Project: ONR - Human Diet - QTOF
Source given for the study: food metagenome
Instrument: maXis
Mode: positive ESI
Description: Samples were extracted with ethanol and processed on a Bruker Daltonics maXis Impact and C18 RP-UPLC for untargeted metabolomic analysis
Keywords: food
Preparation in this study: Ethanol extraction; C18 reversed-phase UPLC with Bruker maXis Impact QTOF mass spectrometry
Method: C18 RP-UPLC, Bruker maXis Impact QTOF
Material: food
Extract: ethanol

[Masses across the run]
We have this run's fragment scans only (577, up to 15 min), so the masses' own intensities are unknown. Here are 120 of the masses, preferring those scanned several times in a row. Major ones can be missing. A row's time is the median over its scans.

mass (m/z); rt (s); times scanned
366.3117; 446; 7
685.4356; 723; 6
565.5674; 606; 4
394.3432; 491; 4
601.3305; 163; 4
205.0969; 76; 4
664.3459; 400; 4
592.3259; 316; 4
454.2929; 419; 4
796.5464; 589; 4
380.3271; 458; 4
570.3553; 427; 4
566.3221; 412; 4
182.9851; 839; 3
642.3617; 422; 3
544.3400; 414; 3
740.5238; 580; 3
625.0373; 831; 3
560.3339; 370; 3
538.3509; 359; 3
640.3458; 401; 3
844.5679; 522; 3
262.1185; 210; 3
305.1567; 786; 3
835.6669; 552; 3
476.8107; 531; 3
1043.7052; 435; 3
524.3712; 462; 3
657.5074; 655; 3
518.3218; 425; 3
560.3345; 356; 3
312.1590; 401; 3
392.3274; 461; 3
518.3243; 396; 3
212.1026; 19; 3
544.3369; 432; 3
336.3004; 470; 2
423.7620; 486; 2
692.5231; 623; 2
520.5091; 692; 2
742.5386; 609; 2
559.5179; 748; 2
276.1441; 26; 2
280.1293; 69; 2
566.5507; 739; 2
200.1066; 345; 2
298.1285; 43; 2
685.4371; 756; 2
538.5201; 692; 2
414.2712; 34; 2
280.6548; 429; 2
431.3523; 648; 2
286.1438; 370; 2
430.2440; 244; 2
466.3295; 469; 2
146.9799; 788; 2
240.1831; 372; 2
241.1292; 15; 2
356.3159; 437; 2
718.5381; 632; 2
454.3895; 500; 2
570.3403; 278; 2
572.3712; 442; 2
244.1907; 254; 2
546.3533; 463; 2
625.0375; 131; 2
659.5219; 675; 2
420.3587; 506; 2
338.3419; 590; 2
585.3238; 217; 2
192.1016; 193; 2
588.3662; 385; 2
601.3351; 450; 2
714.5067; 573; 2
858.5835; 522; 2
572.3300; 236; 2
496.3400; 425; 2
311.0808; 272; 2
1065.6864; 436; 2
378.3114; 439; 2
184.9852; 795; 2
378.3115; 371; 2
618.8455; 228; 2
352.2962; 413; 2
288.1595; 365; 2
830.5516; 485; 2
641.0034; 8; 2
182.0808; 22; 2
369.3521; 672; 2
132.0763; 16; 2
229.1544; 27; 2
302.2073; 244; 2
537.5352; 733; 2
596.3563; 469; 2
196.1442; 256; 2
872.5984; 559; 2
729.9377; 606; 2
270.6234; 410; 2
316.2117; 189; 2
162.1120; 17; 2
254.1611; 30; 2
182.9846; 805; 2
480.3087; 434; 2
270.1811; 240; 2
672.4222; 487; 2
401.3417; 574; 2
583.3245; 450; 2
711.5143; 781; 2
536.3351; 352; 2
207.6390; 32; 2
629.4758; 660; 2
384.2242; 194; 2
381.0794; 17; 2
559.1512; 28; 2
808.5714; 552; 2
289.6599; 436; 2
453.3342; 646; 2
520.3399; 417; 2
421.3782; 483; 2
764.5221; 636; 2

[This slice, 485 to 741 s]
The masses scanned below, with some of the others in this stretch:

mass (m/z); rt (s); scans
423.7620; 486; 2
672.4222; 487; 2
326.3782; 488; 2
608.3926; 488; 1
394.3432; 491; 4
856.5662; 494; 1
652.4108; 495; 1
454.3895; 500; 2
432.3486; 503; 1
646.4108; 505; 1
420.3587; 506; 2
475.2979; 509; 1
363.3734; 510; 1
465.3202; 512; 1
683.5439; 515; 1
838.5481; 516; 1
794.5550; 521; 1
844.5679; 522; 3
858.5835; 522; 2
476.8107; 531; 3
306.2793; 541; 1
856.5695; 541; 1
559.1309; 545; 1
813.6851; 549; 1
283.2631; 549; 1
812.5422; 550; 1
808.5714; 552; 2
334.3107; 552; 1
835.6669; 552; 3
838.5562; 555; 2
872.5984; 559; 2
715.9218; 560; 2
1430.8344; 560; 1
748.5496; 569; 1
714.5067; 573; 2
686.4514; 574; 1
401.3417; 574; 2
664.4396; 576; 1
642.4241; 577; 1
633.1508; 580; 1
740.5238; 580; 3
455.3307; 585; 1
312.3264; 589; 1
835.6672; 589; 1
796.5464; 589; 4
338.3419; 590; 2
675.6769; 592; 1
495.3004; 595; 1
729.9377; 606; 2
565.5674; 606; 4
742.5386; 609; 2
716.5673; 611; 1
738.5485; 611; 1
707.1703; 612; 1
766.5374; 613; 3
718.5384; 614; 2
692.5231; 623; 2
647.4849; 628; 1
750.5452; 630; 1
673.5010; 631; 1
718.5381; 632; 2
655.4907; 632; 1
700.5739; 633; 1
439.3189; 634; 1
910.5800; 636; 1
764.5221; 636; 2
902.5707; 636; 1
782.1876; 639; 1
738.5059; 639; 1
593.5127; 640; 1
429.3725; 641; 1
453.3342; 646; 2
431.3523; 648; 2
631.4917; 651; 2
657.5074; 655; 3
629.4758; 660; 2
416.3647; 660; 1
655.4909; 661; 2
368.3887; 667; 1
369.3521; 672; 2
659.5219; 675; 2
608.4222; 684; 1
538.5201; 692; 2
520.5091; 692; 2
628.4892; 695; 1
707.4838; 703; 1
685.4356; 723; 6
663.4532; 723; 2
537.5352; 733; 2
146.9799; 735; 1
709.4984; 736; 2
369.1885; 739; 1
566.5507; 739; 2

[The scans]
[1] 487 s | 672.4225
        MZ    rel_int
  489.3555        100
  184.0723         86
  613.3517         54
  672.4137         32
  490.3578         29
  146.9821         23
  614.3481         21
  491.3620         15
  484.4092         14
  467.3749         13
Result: Lipid PC 25:1;O (C33H64NO9P, [M+Na]+); chains and positions are not fixed.
Peaks:
  146.9821 C2H5NaO4P+
  467.3749 C31H49NO2+•
  672.4137 precursor

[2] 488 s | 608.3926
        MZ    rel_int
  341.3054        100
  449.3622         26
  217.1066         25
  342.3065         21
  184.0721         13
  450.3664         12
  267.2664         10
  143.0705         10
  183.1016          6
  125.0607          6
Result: Best ion formula, uncertain: C30H59NO9P+.
Peaks:
  143.0705 C7H11O3+
  183.1016 C10H15O3+
  217.1066 C10H17O5+
  341.3054 C21H41O3+
  449.3622 C28H49O4+

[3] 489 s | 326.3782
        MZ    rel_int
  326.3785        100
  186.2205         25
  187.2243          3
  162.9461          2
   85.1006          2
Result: [M]+ of C22H48N; a weak lead is Didecyl-dimethylammonium, CCCCCCCCCC[N+](C)(C)CCCCCCCCCC or something close to it. Class: Organonitrogen compounds.
Peaks:
  85.1006 C6H13+
  186.2205 C12H28N+
  326.3785 precursor

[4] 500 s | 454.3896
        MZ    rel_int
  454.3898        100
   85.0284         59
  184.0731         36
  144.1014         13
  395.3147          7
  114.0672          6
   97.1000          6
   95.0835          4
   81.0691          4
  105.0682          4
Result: [M+H]+ of CAR 20:1, C27H51NO4 (rule-based lipid annotation).
Peaks:
  81.0691 C6H9+
  85.0284 C4H5O2+
  144.1014 C7H14NO2+
  395.3147 C24H43O4+ (loss of C3H9N)
  454.3898 precursor

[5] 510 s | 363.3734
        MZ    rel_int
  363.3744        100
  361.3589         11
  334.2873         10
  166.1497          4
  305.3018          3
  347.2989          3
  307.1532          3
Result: Best ion formula, uncertain: C24H47N2+.

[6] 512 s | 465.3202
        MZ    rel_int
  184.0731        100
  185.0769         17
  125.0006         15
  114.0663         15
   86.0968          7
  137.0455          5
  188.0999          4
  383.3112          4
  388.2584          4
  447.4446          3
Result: Low-mass fragments fit 114.0663 C4H8N3O+, 86.0968 C5H12N+.

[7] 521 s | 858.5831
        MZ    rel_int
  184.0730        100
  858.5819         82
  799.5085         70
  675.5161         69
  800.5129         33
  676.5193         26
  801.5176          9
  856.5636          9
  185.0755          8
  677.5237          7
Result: Precursor loses C3H9N to 799.5085.

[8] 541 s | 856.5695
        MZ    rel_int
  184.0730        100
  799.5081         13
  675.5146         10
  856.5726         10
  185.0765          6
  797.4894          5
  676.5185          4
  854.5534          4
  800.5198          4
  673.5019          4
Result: Best ion formula, uncertain: C44H84NNaO11P+.
Peaks:
  675.5146 C39H72NaO7+
  799.5081 C41H77NaO11P+ (loss of C3H7N)
  856.5726 precursor

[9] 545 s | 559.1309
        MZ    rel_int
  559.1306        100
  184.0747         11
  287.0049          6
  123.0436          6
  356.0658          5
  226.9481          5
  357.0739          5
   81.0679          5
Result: Likely siloxane background ion. This scan alone may not settle the call.

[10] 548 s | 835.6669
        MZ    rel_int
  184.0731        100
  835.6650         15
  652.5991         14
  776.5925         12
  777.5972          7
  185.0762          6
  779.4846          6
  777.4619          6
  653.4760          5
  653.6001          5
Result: Ion formula C47H93N2NaO6P+; adduct and structure open. Class: Sphingolipids.
Peaks:
  652.5991 C42H79NNaO2+
  776.5925 C44H84NNaO6P+ (loss of C3H9N)
  835.6650 precursor

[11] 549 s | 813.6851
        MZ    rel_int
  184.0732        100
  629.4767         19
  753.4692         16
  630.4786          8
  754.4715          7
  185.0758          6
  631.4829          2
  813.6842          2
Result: sphingomyelin; SM 42:2;O2; C47H93N2O6P; [M+H]+.

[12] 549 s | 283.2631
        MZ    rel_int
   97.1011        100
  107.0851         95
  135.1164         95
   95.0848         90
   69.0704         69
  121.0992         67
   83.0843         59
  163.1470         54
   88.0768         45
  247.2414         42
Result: Likely formula C18H34O2 ([M+H]+, ion C18H35O2+).
Peaks:
  69.0704 C5H9+
  95.0848 C7H11+
  97.1011 C7H13+
  107.0851 C8H11+
  135.1164 C10H15+
  247.2414 C18H31+ (loss of 2 H2O)

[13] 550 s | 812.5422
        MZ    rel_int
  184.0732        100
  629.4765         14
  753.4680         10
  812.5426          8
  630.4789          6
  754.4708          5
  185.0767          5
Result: Best ion formula, uncertain: C44H79NO10P+. This scan alone may not settle the call.
Peaks:
  753.4680 C41H70O10P+ (loss of C3H9N)
  812.5426 precursor

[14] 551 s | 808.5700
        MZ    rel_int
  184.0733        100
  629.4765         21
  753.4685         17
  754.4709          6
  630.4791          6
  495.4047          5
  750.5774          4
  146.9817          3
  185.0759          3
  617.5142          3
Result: Likely formula C42H82NO11P ([M+H]+, ion C42H83NO11P+). Class: Glycerophospholipids.
Peaks:
  495.4047 C30H55O5+
Chance of each structure:
  CCCCCCCCCCCCCCCC(=O)OCC(COP(=O)([O-])OCC[N+](C)(C)C)OC(=O)CCCCCCCC1OOC(CCCCCCCC)O1 as [M+H]+: 0.45
  CCCCCCCCCCCCCCCC(=O)OCC(COP(=O)(O)OCC[N+](C)(C)C)OC(=O)CCCCCCCC1OOOC1CCCCCCCC as [M]+: 0.03
  not listed: 0.52

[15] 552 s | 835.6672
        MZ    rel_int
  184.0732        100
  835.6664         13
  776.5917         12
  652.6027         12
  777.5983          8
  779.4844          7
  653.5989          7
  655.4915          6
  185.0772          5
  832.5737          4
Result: Appears at about the same time as scan 11, and the two masses fit one molecule, C47H93N2O6P, as [M+H]+ there and [M+Na]+ here. So this ion is probably C47H93N2NaO6P+.
Peaks:
  652.6027 C44H78NO2+
  776.5917 C44H84NNaO6P+ (loss of C3H9N)
  835.6664 precursor

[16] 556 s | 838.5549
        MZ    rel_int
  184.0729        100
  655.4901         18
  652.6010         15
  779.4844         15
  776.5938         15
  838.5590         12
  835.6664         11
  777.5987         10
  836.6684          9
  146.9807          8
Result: Best ion formula, uncertain: C46H81NO10P+. Class: Glycerophospholipids.
Peaks:
  652.6010 C44H78NO2+
  779.4844 C43H72O10P+ (loss of C3H9N)
  838.5590 precursor

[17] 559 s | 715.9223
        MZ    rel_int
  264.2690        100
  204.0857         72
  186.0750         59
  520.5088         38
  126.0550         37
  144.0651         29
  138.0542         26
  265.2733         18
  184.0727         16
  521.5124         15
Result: Low-mass fragments fit 144.0651 C6H10NO3+, 126.0550 C6H8NO2+.

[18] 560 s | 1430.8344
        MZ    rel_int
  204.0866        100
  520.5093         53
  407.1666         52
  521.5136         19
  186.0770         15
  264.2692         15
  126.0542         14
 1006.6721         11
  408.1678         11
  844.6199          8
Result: Likely formula C68H123N3O28 ([M+H]+, ion C68H124N3O28+). Class: Sphingolipids.
Peaks:
  126.0542 C6H8NO2+
  204.0866 C8H14NO5+
  264.2692 C18H34N+
Chance of each structure for C68H123N3O28 [M+H]+:
  Forssman d18:1/16:0, CCCCCCCCCCCCCC=CC(O)C(COC1OC(CO)C(OC2OC(CO)C(OC3OC(CO)C(O)C(OC4OC(CO)C(O)C(OC5OC(CO)C(O)C(O)C5NC(C)=O)C4NC(C)=O)C3O)C(O)C2O)C(O)C1O)NC(=O)CCCCCCCCCCCCCCC: 0.19
  i-Forssman d18:1/16:0, CCCCCCCCCCCCCC=CC(O)C(COC1OC(CO)C(OC2OC(CO)C(O)C(OC3OC(CO)C(O)C(OC4OC(CO)C(O)C(OC5OC(CO)C(O)C(O)C5NC(C)=O)C4NC(C)=O)C3O)C2O)C(O)C1O)NC(=O)CCCCCCCCCCCCCCC: 0.17
  CCCCCCCCCCCCCC=CC(O)C(COC1OC(CO)C(OC2OC(CO)C(OC3OC(CO)C(O)C(OC4OC(COC5OC(CO)C(O)C(O)C5NC(C)=O)C(O)C(O)C4NC(C)=O)C3O)C(O)C2O)C(O)C1O)NC(=O)CCCCCCCCCCCCCCC: 0.04
  not listed: 0.60

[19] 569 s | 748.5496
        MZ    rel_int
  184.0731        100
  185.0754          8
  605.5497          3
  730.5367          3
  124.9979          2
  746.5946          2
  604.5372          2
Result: A weak lead: PC 32:1;O, C40H78NO9P, [M+H]+.

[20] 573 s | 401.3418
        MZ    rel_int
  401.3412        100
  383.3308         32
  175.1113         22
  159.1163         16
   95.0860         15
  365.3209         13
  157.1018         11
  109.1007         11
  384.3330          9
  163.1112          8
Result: Likely formula C27H44O2 ([M+H]+, ion C27H45O2+). Class: Steroids and steroid derivatives.
Peaks:
  95.0860 C7H11+
  109.1007 C8H13+
  157.1018 C12H13+
  159.1163 C12H15+
  163.1112 C11H15O+
  175.1113 C12H15O+
  365.3209 C27H41+ (loss of 2 H2O)
  383.3308 C27H43O+ (loss of H2O)
  401.3412 precursor

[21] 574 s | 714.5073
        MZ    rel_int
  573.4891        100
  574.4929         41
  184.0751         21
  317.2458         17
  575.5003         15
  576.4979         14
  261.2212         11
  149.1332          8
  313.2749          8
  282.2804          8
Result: Ion formula C39H73NO8P+; adduct and structure open. Class: Glycerophospholipids.
Peaks:
  149.1332 C11H17+
  261.2212 C18H29O+
  317.2458 C21H33O2+
  573.4891 C37H65O4+
  575.5003 C37H67O4+

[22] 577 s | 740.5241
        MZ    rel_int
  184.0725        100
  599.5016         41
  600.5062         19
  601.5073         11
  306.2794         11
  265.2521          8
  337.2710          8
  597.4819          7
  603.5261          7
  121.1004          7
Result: Ion formula C41H75NO8P+; adduct and structure open. Class: Glycerophospholipids.
Peaks:
  121.1004 C9H13+
  265.2521 C18H33O+
  306.2794 C20H36NO+
  599.5016 C39H67O4+

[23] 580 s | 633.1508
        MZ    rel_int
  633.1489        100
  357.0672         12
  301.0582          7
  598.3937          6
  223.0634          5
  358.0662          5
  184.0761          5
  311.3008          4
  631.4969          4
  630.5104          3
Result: Likely siloxane background ion. This scan alone may not settle the call.

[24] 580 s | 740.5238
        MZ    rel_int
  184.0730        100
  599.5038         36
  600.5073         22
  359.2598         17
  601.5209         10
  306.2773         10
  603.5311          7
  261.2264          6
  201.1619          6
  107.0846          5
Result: Ion formula C41H75NO8P+; adduct and structure open. Class: Glycerophospholipids.
Peaks:
  107.0846 C8H11+
  359.2598 C26H33N+•
  599.5038 C39H67O4+

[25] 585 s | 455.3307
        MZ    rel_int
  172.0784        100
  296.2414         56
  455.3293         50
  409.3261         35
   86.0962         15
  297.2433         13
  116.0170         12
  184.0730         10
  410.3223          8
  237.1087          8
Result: Best ion formula, uncertain: C25H47N2O3S+.
Peaks:
  86.0962 C5H12N+
  116.0170 C4H6NOS+
  172.0784 C8H14NOS+
  455.3293 precursor

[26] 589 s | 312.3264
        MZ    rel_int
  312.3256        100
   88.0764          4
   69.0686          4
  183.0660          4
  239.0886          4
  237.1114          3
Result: Ion formula C20H42NO+; adduct and structure open.

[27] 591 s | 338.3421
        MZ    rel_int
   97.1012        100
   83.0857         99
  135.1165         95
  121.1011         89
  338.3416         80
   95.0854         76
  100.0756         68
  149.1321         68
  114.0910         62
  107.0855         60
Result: Ion formula C22H44NO+; adduct and structure open. Class: Fatty Acyls.
Peaks:
  83.0857 C6H11+
  95.0854 C7H11+
  97.1012 C7H13+
  100.0756 C5H10NO+
  107.0855 C8H11+
  114.0910 C6H12NO+
  121.1011 C9H13+
  135.1165 C10H15+
  149.1321 C11H17+
  338.3416 precursor

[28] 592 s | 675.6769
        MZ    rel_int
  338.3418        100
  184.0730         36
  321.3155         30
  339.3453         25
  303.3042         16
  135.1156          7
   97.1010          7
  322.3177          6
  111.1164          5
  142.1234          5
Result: Possibly a dimer of the ion at 338.3418. Low-mass fragments fit 111.1164 C8H15+, 97.1010 C7H13+.

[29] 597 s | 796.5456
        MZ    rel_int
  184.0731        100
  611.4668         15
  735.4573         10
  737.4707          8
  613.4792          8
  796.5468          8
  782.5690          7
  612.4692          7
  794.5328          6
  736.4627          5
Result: Best ion formula, uncertain: C42H80NNaO9P+.
Peaks:
  611.4668 C39H63O5+
  737.4707 C39H71NaO9P+ (loss of C3H9N)
  796.5468 precursor

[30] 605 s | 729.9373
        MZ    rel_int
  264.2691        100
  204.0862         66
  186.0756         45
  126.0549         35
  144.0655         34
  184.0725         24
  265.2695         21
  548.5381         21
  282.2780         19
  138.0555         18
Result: Low-mass fragments fit 144.0655 C6H10NO3+, 126.0549 C6H8NO2+.

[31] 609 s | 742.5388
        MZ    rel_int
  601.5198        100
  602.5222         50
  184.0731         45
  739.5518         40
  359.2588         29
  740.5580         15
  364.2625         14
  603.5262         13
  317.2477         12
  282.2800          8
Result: Ion formula C41H77NO8P+; adduct and structure open. Class: Glycerophospholipids.
Peaks:
  317.2477 C21H33O2+
  359.2588 C23H35O3+
  364.2625 C25H34NO+
  601.5198 C39H69O4+

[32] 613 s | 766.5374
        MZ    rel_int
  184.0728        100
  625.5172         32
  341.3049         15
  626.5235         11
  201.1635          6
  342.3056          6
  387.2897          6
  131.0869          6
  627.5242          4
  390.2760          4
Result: Ion formula C43H77NO8P+; adduct and structure open. Class: Glycerophospholipids.
Peaks:
  201.1635 C15H21+
  341.3049 C21H41O3+
  387.2897 C25H39O3+
  625.5172 C41H69O4+

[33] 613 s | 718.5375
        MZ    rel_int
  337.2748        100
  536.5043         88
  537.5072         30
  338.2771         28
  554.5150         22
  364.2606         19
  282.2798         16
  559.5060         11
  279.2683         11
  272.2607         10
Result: Ion formula C39H77NO8P+; adduct and structure open.
Peaks:
  279.2683 C19H35O+
  282.2798 C18H36NO+
  364.2606 C18H39NO4P+
  536.5043 C34H66NO3+
  554.5150 C34H68NO4+
  559.5060 C37H67O3+

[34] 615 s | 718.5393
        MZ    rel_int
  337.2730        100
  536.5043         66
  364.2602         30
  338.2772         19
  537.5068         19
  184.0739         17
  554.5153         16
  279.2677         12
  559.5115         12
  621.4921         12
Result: Ion formula C39H77NO8P+; adduct and structure open.
Peaks:
  279.2677 C19H35O+
  337.2730 C21H37O3+
  364.2602 C18H39NO4P+
  536.5043 C34H66NO3+
  554.5153 C34H68NO4+

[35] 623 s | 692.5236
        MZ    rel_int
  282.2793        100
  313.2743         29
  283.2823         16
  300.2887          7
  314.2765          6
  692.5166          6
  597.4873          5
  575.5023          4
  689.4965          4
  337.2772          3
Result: [M+H]+ of C37H74NO8P; a weak lead is LNAPE 16:0/N-16:0, CCCCCCCCCCCCCCCC(=O)NCCOP(=O)(O)OCC(O)COC(=O)CCCCCCCCCCCCCCC or something close to it. Class: Glycerophospholipids.
Peaks:
  282.2793 C18H36NO+
  300.2887 C18H38NO2+
  313.2743 C19H37O3+
  692.5166 precursor

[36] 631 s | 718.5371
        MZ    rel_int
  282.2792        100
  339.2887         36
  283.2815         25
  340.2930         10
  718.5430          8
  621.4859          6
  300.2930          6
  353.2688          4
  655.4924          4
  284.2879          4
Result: Likely formula C39H76NO8P ([M+H]+, ion C39H77NO8P+). Class: Glycerophospholipids.
Peaks:
  282.2792 C18H36NO+
  339.2887 C21H39O3+
  621.4859 C34H70O7P+ (loss of C5H7NO)
  718.5430 precursor
Chance of each structure for C39H76NO8P [M+H]+:
  CCCCCCCCC=CCCCCCCCC(=O)OCC(O)COP(=O)(O)OCCNC(=O)CCCCCCCCCCCCCCC: 0.23
  not listed: 0.77

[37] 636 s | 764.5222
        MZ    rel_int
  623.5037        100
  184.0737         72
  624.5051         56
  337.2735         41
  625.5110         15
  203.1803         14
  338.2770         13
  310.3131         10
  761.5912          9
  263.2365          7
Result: Ion formula C43H75NO8P+; adduct and structure open. Class: Glycerophospholipids.
Peaks:
  263.2365 C18H31O+
  337.2735 C21H37O3+
  623.5037 C41H67O4+

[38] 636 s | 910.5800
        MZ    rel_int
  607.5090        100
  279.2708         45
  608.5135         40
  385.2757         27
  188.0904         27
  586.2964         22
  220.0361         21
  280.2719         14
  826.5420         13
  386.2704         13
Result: [M+H]+ of C49H84NO12P; a weak lead is CCC=CCC=CCC=CCC=CCC=CCC=CCCC(=O)OC(COC=CCCCCCCCCCCCCCC)COP(=O)(O)OCCNCC1(O)OCC(O)C(O)C1O or something close to it.
Peaks:
  220.0361 C7H11NO5P+
  385.2757 C28H35N+•
  586.2964 C25H49NO12P+
  607.5090 C41H67O3+

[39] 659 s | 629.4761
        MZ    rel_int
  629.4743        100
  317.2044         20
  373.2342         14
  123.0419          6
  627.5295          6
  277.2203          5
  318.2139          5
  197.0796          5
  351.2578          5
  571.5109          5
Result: Best ion formula, uncertain: C37H66NaO6+. This scan alone may not settle the call.

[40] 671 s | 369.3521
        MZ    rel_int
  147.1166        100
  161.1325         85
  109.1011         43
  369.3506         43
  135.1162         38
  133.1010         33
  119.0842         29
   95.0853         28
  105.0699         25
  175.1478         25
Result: Ion formula C27H45+; adduct and structure open. Class: Steroids and steroid derivatives.
Peaks:
  95.0853 C7H11+
  105.0699 C8H9+
  109.1011 C8H13+
  133.1010 C10H13+
  135.1162 C10H15+
  147.1166 C11H15+
  161.1325 C12H17+
  175.1478 C13H19+
  369.3506 precursor

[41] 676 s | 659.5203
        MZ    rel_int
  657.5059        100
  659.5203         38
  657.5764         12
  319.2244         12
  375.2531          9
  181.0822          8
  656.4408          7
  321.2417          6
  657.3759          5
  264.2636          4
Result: Best ion formula, uncertain: C39H72NaO6+. This scan alone may not settle the call.

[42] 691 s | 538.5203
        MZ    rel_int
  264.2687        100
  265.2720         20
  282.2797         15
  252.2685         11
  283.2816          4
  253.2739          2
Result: [M+H]+ of Cer 18:1;O2/16:0, C34H67NO3 (rule-based lipid annotation). Double-bond positions are not determined.
Peaks:
  252.2685 C17H34N+
  264.2687 C18H34N+
  282.2797 C18H36NO+

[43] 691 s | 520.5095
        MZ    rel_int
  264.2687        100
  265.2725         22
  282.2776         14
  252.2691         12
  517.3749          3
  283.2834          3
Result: Comes out with scan 42, and together they fit one molecule, C34H67NO3, as [M+H]+ there and [M+H-H2O]+ here. Fragments are those of a ceramide. Mass fits Cer 18:1;O2/16:0, C34H67NO3, as [M+H-H2O]+.
Peaks:
  252.2691 C17H34N+
  264.2687 C18H34N+
  282.2776 C18H36NO+

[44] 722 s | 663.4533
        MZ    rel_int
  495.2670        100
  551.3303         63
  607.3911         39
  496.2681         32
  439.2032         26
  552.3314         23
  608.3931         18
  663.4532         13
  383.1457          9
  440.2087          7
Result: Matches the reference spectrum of Tris(2,4-di-tert-butylphenyl)phosphate. Formula C42H63O4P, ion [M+H]+, structure CC(C)(C)c1ccc(OP(=O)(Oc2ccc(C(C)(C)C)cc2C(C)(C)C)Oc2ccc(C(C)(C)C)cc2C(C)(C)C)c(C(C)(C)C)c1. (Organic acids and derivatives / Organic phosphoric acids and derivatives).
Peaks:
  439.2032 C26H32O4P+
  495.2670 C30H40O4P+
  607.3911 C38H56O4P+ (loss of C4H8)
  663.4532 precursor

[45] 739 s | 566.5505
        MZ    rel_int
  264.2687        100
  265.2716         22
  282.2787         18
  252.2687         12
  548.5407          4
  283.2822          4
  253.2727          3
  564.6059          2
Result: Lipid: Cer 18:1;O2/18:0 (C36H71NO3, [M+H]+). Double-bond positions are not determined.
Peaks:
  252.2687 C17H34N+
  264.2687 C18H34N+
  282.2787 C18H36NO+
  548.5407 C36H70NO2+ (loss of H2O)

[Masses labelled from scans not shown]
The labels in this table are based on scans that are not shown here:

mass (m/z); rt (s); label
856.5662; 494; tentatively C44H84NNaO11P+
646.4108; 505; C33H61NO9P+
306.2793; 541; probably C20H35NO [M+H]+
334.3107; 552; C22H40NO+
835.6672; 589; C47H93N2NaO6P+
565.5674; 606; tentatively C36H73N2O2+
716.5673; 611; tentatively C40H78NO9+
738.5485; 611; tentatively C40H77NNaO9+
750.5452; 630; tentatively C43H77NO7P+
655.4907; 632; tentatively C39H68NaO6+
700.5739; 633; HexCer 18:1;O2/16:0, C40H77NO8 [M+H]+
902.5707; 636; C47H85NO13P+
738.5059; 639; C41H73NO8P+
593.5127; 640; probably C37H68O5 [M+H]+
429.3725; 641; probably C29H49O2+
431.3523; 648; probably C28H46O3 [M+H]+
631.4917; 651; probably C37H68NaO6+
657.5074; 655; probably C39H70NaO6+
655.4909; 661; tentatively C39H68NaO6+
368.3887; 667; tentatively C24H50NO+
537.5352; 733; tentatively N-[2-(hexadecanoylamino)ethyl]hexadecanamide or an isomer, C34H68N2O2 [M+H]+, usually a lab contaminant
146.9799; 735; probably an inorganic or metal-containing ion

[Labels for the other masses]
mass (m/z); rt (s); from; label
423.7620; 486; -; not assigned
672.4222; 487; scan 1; PC 25:1;O, C33H64NO9P [M+Na]+
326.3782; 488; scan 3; tentatively Didecyl-dimethylammonium or an isomer, C22H48N [M]+, usually a lab contaminant
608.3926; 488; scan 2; tentatively C30H59NO9P+
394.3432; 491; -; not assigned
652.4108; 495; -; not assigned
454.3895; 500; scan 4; CAR 20:1, C27H51NO4 [M+H]+
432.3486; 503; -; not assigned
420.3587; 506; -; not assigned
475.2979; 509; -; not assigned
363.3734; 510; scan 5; tentatively C24H47N2+
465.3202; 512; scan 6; not assigned
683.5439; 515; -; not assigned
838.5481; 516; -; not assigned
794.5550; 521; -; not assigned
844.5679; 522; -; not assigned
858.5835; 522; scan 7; not assigned
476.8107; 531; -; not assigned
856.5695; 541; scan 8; tentatively C44H84NNaO11P+
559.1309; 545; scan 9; probably a siloxane background ion
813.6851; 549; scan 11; SM 42:2;O2, C47H93N2O6P [M+H]+
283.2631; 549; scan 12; probably C18H34O2 [M+H]+
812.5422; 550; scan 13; tentatively C44H79NO10P+
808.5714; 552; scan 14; probably C42H82NO11P [M+H]+
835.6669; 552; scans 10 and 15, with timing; probably [M+Na]+ of the molecule that gives 813.6851 (SM 42:2;O2)
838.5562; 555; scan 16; tentatively C46H81NO10P+
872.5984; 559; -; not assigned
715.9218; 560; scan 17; not assigned
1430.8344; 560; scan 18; probably C68H123N3O28 [M+H]+
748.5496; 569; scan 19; tentatively PC 32:1;O, C40H78NO9P [M+H]+
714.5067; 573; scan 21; C39H73NO8P+
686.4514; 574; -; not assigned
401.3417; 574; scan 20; probably C27H44O2 [M+H]+
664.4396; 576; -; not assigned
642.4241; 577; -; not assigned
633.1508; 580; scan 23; probably a siloxane background ion
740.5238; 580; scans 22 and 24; C41H75NO8P+
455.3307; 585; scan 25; tentatively C25H47N2O3S+
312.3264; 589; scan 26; probably C20H42NO+
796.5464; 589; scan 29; tentatively C42H80NNaO9P+
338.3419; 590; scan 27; C22H44NO+
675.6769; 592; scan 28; not assigned
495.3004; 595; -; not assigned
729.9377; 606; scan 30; not assigned
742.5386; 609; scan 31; C41H77NO8P+
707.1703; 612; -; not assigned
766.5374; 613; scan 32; C43H77NO8P+
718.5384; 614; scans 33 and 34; C39H77NO8P+
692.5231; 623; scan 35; tentatively LNAPE 16:0/N-16:0 or an isomer, C37H74NO8P [M+H]+
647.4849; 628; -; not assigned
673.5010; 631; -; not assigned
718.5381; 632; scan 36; probably C39H76NO8P [M+H]+
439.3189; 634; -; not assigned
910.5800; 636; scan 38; tentatively CCC=CCC=CCC=CCC=CCC=CCC=CCCC(=O)OC(COC=CCCCCCCCCCCCCCC)COP(=O)(O)OCCNCC1(O)OCC(O)C(O)C1O or an isomer, C49H84NO12P [M+H]+
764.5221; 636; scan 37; C43H75NO8P+
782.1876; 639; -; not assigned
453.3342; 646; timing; probably [M+Na]+ of the molecule that gives 431.3523 (C28H46O3)
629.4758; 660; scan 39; tentatively C37H66NaO6+
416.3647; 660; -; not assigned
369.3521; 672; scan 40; C27H45+
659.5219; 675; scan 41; tentatively C39H72NaO6+
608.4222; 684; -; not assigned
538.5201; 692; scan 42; Cer 18:1;O2/16:0, C34H67NO3 [M+H]+
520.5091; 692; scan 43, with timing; probably [M+H-H2O]+ of the molecule that gives 538.5201 (Cer 18:1;O2/16:0)
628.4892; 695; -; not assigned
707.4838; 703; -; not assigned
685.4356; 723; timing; probably [M+Na]+ of the molecule that gives 663.4532 (putatively Tris(2,4-di-tert-butylphenyl)phosphate), usually a lab contaminant
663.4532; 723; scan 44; putatively Tris(2,4-di-tert-butylphenyl)phosphate, C42H63O4P [M+H]+, usually a lab contaminant
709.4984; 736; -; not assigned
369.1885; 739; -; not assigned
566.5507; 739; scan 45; Cer 18:1;O2/18:0, C36H71NO3 [M+H]+

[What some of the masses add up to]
- At 549 s, 2 masses probably come from one molecule, SM 42:2;O2 (C47H93N2O6P): 813.6851 [M+H]+ and 835.6669 [M+Na]+.
- At 648 s, 2 masses probably come from one molecule, C28H46O3: 431.3523 [M+H]+ and 453.3342 [M+Na]+.
- At 692 s, 2 masses probably come from one molecule, Cer 18:1;O2/16:0 (C34H67NO3): 538.5201 [M+H]+ and 520.5091 [M+H-H2O]+.
- At 723 s, 2 masses probably come from one molecule, putatively Tris(2,4-di-tert-butylphenyl)phosphate (C42H63O4P), usually a lab contaminant: 663.4532 [M+H]+ and 685.4356 [M+Na]+.